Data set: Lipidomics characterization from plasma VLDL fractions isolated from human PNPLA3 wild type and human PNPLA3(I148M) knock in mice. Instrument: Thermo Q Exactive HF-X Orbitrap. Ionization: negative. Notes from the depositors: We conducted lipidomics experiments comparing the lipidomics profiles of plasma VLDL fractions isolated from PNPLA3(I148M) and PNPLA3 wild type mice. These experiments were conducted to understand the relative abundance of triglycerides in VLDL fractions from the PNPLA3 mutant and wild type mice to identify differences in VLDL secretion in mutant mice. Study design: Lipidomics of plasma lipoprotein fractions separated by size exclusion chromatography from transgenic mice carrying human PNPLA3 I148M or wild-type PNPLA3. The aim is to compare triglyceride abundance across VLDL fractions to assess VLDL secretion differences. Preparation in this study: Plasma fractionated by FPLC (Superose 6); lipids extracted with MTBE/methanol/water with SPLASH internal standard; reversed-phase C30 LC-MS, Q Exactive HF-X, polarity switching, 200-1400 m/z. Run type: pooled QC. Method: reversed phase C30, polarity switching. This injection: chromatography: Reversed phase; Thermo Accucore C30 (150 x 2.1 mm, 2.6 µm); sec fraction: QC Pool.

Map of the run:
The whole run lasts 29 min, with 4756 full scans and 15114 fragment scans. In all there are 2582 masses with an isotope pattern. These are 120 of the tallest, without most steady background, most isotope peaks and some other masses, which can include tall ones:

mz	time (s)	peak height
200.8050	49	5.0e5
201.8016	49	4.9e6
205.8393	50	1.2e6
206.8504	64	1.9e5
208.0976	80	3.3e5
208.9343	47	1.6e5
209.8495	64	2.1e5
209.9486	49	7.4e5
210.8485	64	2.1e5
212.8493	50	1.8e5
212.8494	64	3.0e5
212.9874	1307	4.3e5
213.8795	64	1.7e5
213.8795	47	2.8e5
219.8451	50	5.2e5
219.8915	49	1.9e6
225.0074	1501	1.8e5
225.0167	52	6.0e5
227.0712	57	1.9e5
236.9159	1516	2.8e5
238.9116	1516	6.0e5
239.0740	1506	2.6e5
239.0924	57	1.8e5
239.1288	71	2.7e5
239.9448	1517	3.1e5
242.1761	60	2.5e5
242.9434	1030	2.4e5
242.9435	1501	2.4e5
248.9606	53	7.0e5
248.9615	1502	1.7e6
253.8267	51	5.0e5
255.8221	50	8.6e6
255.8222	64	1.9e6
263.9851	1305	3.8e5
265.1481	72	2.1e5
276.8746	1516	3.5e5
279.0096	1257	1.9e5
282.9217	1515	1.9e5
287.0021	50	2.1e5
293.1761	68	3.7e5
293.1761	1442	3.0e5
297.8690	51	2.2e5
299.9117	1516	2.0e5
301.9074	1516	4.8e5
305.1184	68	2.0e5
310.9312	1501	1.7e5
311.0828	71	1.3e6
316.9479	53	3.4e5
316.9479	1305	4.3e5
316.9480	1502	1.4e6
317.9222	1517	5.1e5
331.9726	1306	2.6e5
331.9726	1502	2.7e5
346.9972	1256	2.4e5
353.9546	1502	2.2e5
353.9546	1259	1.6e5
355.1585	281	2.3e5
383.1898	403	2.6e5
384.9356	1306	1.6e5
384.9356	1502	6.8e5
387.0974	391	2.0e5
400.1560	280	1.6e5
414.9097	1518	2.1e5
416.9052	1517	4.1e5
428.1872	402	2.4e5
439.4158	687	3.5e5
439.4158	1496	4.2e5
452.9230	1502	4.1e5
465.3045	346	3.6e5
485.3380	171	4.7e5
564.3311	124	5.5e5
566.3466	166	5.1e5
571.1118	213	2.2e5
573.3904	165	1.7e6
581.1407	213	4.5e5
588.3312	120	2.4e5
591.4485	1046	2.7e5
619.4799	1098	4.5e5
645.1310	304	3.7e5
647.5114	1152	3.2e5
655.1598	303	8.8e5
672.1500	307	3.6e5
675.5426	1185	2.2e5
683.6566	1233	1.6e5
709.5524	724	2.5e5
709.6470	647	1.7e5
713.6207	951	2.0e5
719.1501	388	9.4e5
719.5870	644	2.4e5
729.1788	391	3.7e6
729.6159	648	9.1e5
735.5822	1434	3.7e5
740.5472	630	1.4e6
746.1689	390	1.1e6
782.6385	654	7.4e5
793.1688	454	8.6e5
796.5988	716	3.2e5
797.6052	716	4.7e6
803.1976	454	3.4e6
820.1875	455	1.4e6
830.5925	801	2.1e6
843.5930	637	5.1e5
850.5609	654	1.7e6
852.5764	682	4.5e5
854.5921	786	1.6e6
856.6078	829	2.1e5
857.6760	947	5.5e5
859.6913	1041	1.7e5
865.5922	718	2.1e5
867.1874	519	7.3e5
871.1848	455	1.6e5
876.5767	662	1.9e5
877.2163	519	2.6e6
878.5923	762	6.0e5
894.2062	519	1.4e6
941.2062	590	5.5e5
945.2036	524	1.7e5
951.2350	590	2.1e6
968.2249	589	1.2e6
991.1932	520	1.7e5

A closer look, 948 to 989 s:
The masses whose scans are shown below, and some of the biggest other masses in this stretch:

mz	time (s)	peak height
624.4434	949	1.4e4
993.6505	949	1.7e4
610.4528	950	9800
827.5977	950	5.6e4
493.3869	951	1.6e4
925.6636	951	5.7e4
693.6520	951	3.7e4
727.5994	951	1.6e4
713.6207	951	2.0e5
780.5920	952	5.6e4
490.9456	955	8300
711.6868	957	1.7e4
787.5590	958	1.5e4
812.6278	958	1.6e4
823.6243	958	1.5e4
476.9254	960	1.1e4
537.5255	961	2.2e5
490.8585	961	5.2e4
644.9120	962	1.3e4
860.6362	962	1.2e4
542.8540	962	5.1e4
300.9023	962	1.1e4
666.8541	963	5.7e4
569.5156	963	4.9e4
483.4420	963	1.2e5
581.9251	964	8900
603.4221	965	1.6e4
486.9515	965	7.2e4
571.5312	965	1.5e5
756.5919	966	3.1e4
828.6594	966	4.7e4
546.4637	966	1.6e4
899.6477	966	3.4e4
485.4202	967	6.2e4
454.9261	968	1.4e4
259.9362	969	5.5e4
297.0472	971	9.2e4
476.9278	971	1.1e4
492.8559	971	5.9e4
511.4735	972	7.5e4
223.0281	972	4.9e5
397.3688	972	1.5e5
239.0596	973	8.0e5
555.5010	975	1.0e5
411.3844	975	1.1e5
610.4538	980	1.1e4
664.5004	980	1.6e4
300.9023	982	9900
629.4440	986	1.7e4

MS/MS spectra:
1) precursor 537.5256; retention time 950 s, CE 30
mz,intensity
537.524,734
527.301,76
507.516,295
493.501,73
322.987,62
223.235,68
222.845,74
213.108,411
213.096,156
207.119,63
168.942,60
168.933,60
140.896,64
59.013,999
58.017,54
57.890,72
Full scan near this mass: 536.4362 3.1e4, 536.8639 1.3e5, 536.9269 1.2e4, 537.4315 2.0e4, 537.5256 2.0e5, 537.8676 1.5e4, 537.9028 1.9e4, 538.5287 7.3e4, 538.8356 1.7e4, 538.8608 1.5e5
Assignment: Best ion formula, uncertain: C35H69O3-.

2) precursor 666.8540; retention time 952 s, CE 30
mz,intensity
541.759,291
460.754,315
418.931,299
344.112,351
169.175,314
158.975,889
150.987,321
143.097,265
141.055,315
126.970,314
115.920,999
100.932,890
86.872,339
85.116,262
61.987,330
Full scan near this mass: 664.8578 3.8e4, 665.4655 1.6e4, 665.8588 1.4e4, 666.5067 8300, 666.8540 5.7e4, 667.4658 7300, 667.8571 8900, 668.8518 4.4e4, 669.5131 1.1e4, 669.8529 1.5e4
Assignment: Reads as inorganic or metal-containing ion. (p = 0.65)

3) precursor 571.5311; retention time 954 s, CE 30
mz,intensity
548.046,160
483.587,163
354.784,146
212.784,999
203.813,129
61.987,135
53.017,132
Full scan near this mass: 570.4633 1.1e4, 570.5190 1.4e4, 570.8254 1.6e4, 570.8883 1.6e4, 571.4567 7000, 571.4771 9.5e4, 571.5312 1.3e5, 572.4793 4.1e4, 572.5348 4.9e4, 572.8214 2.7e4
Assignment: Reads as inorganic or metal-containing ion. (p = 0.65)

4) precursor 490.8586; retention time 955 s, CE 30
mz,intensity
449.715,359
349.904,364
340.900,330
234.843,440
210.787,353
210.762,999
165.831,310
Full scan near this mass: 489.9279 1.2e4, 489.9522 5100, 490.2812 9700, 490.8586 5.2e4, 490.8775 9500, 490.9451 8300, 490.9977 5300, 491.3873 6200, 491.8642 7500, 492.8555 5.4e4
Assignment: Reads as inorganic or metal-containing ion. (p = 0.65)

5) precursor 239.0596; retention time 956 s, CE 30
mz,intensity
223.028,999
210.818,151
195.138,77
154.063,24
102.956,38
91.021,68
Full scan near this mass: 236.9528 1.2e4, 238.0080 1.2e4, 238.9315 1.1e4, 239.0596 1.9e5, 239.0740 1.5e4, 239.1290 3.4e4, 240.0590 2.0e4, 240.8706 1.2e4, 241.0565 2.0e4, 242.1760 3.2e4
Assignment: Formula candidates: C8H15O6S- 0.53. If right, neutral C8H16O6S, [M-H]-.

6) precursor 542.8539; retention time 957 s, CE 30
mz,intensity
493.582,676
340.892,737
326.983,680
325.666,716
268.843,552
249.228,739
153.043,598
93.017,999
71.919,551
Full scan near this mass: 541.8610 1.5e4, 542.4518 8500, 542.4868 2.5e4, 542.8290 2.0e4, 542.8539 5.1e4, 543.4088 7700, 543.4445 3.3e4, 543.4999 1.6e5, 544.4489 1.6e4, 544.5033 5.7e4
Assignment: Reads as inorganic or metal-containing ion. (p = 0.65) The spectrum may be mixed.

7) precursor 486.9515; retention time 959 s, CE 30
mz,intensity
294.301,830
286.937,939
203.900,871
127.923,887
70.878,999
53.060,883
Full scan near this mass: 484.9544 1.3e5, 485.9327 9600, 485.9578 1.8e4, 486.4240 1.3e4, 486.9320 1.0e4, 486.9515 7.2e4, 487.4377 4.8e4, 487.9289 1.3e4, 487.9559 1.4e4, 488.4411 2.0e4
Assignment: Reads as inorganic or metal-containing ion. (p = 0.65)

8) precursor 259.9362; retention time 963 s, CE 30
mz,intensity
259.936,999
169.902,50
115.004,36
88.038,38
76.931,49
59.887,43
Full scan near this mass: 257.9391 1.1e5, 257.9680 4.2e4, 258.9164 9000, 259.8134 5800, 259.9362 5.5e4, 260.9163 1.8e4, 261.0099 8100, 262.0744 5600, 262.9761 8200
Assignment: Reads as inorganic or metal-containing ion. (p = 0.65)

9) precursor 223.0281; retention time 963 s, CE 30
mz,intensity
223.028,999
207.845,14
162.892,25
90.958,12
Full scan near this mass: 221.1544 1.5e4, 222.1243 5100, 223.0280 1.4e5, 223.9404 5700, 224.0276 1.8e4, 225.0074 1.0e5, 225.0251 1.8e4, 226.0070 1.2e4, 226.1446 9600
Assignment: Reads as inorganic or metal-containing ion. A better scan would help confirm this. (p = 0.78)

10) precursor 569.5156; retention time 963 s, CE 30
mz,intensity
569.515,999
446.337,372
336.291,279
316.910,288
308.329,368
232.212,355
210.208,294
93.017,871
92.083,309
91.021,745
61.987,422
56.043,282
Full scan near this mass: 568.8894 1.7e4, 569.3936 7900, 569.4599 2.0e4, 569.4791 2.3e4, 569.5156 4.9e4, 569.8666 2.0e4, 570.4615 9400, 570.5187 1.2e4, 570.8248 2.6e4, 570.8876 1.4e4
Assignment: Best ion formula, uncertain: C35H69O5-. This ion alone may not settle the call. Some main peaks are unassigned, so the spectrum may be mixed. The spectrum may be mixed.

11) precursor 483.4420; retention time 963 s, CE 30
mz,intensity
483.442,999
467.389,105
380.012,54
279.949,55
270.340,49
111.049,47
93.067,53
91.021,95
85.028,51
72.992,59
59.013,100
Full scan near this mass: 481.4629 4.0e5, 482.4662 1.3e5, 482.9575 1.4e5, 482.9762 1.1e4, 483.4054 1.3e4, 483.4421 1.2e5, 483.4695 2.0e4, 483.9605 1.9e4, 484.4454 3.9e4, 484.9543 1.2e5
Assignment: Best ion formula, uncertain: C30H59O4-. The spectrum may be mixed.

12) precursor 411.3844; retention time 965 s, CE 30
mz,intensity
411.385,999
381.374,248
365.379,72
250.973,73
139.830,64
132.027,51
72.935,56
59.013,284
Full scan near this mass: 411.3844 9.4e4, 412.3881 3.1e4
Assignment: Best ion formula, uncertain: C26H51O3-. (p = 0.88). Likely class: Fatty Acyls. A better scan would help confirm this.
Fragment ions: 59.013 C2H3O2- | 365.379 C25H49O- (CH2O2 lost) | 381.374 C25H49O2- (CH2O lost) | 411.385 precursor

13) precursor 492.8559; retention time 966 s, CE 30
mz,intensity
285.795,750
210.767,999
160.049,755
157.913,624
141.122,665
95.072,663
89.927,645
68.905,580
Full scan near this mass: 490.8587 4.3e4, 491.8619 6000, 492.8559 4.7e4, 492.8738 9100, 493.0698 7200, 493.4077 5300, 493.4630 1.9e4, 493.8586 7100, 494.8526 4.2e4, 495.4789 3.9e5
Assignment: Reads as inorganic or metal-containing ion. (p = 0.65)

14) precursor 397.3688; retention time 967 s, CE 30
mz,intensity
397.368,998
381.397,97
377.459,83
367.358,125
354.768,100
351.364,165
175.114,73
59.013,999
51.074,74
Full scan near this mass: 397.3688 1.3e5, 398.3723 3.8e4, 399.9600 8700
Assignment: The ion is C25H49O3-.

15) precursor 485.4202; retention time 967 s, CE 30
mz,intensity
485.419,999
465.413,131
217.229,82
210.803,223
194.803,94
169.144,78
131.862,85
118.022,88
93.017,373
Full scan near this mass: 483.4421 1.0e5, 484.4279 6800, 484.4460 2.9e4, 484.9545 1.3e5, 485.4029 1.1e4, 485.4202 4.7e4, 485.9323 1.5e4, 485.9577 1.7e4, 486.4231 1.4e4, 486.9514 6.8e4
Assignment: Best ion formula, uncertain: C29H57O5-. This ion alone may not settle the call. The spectrum may be mixed.

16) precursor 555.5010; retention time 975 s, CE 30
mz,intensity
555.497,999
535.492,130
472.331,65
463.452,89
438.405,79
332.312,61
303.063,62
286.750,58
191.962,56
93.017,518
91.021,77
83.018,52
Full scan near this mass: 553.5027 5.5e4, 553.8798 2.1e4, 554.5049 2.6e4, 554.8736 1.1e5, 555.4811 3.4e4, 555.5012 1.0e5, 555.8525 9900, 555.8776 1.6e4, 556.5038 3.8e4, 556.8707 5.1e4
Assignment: Best ion formula, uncertain: C34H67O5-. This ion alone may not settle the call.

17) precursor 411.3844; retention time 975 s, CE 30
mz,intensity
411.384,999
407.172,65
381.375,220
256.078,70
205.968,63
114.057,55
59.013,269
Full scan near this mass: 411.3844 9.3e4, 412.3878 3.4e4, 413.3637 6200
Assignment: Best ion formula, uncertain: C26H51O3-.

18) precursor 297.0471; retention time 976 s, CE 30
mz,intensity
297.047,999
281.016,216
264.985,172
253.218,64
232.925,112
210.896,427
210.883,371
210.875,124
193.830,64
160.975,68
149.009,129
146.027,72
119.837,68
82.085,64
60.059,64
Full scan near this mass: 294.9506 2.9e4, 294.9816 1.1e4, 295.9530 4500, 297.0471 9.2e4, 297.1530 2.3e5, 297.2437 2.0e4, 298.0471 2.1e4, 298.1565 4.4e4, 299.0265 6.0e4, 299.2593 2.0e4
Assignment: Reads as inorganic or metal-containing ion. (p = 0.65) The spectrum may be mixed.

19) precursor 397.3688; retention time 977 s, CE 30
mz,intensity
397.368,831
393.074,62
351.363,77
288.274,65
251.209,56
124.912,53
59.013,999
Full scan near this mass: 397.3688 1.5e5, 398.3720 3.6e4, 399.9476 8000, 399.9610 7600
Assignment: Best ion formula, uncertain: C25H49O3-.

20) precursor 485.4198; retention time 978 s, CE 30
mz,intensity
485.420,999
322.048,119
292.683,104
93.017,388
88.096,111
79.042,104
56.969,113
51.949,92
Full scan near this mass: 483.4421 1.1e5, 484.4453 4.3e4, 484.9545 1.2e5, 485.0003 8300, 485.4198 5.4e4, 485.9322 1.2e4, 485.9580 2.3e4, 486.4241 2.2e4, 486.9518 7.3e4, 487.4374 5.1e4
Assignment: Best ion formula, uncertain: C29H57O5-. This ion alone may not settle the call. The spectrum may be mixed.

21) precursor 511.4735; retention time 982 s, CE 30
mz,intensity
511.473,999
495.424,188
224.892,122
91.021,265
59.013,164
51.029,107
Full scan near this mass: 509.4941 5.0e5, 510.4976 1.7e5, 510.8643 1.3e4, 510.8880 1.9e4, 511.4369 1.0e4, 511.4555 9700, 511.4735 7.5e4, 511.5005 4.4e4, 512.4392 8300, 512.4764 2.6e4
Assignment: Best ion formula, uncertain: C32H63O4-.

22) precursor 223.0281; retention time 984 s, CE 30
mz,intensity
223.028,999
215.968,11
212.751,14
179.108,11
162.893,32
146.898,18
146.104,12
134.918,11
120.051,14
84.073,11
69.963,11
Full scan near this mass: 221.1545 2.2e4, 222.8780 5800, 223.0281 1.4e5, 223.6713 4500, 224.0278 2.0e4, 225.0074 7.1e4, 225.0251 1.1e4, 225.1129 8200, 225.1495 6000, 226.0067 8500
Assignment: Reads as inorganic or metal-containing ion. (p = 0.65)

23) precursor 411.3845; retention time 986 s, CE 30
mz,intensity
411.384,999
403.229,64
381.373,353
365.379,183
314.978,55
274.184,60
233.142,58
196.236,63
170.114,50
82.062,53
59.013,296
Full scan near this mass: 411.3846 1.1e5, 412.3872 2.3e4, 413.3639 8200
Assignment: Neutral losses: CH2O to 381.373, CH2O2 to 365.379.

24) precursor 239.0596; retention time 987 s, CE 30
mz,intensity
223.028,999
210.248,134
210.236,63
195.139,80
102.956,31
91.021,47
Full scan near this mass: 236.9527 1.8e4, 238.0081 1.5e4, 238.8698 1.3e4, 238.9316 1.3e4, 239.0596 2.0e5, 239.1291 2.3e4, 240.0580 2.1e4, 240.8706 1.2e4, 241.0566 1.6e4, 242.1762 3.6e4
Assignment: Formula candidates: C8H15O6S- 0.20.

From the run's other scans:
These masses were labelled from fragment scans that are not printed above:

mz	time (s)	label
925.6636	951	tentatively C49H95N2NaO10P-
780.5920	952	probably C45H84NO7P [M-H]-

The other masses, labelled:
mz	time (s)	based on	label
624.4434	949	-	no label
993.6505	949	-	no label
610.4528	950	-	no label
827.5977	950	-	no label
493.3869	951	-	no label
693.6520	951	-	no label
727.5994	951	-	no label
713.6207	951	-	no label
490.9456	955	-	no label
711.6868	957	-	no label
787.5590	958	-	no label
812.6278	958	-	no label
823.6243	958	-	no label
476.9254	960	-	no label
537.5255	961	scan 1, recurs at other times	tentatively C35H69O3- (perhaps background, or a peak's tail)
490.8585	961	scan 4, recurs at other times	probably an inorganic or metal-containing ion (perhaps background, or a peak's tail)
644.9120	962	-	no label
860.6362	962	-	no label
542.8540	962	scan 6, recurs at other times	probably an inorganic or metal-containing ion (perhaps background, or a peak's tail)
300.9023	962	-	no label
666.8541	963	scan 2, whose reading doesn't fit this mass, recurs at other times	no label (perhaps background, or a peak's tail)
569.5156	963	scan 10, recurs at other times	tentatively C35H69O5- (the spectrum may be mixed) (perhaps background, or a peak's tail)
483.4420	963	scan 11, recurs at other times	tentatively C30H59O4- (the spectrum may be mixed) (perhaps background, or a peak's tail)
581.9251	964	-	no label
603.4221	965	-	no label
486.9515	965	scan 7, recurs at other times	probably an inorganic or metal-containing ion (perhaps background, or a peak's tail)
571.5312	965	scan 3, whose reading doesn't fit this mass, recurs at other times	no label (perhaps background, or a peak's tail)
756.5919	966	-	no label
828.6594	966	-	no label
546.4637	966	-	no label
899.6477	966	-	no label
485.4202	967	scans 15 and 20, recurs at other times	tentatively C29H57O5- (the spectrum may be mixed) (perhaps background, or a peak's tail)
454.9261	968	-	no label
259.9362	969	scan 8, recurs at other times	probably an inorganic or metal-containing ion (perhaps background, or a peak's tail)
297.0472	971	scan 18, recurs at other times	probably an inorganic or metal-containing ion (perhaps background, or a peak's tail)
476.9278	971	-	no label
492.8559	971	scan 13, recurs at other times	probably an inorganic or metal-containing ion (perhaps background, or a peak's tail)
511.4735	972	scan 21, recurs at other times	tentatively C32H63O4- (perhaps background, or a peak's tail)
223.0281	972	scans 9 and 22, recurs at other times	probably an inorganic or metal-containing ion (perhaps background, or a peak's tail)
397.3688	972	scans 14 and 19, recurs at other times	probably C25H49O3- (perhaps background, or a peak's tail)
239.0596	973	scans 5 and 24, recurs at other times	no label (perhaps background, or a peak's tail)
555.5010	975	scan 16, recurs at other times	tentatively C34H67O5- (perhaps background, or a peak's tail)
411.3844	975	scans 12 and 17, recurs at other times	tentatively C26H51O3- (perhaps background, or a peak's tail)
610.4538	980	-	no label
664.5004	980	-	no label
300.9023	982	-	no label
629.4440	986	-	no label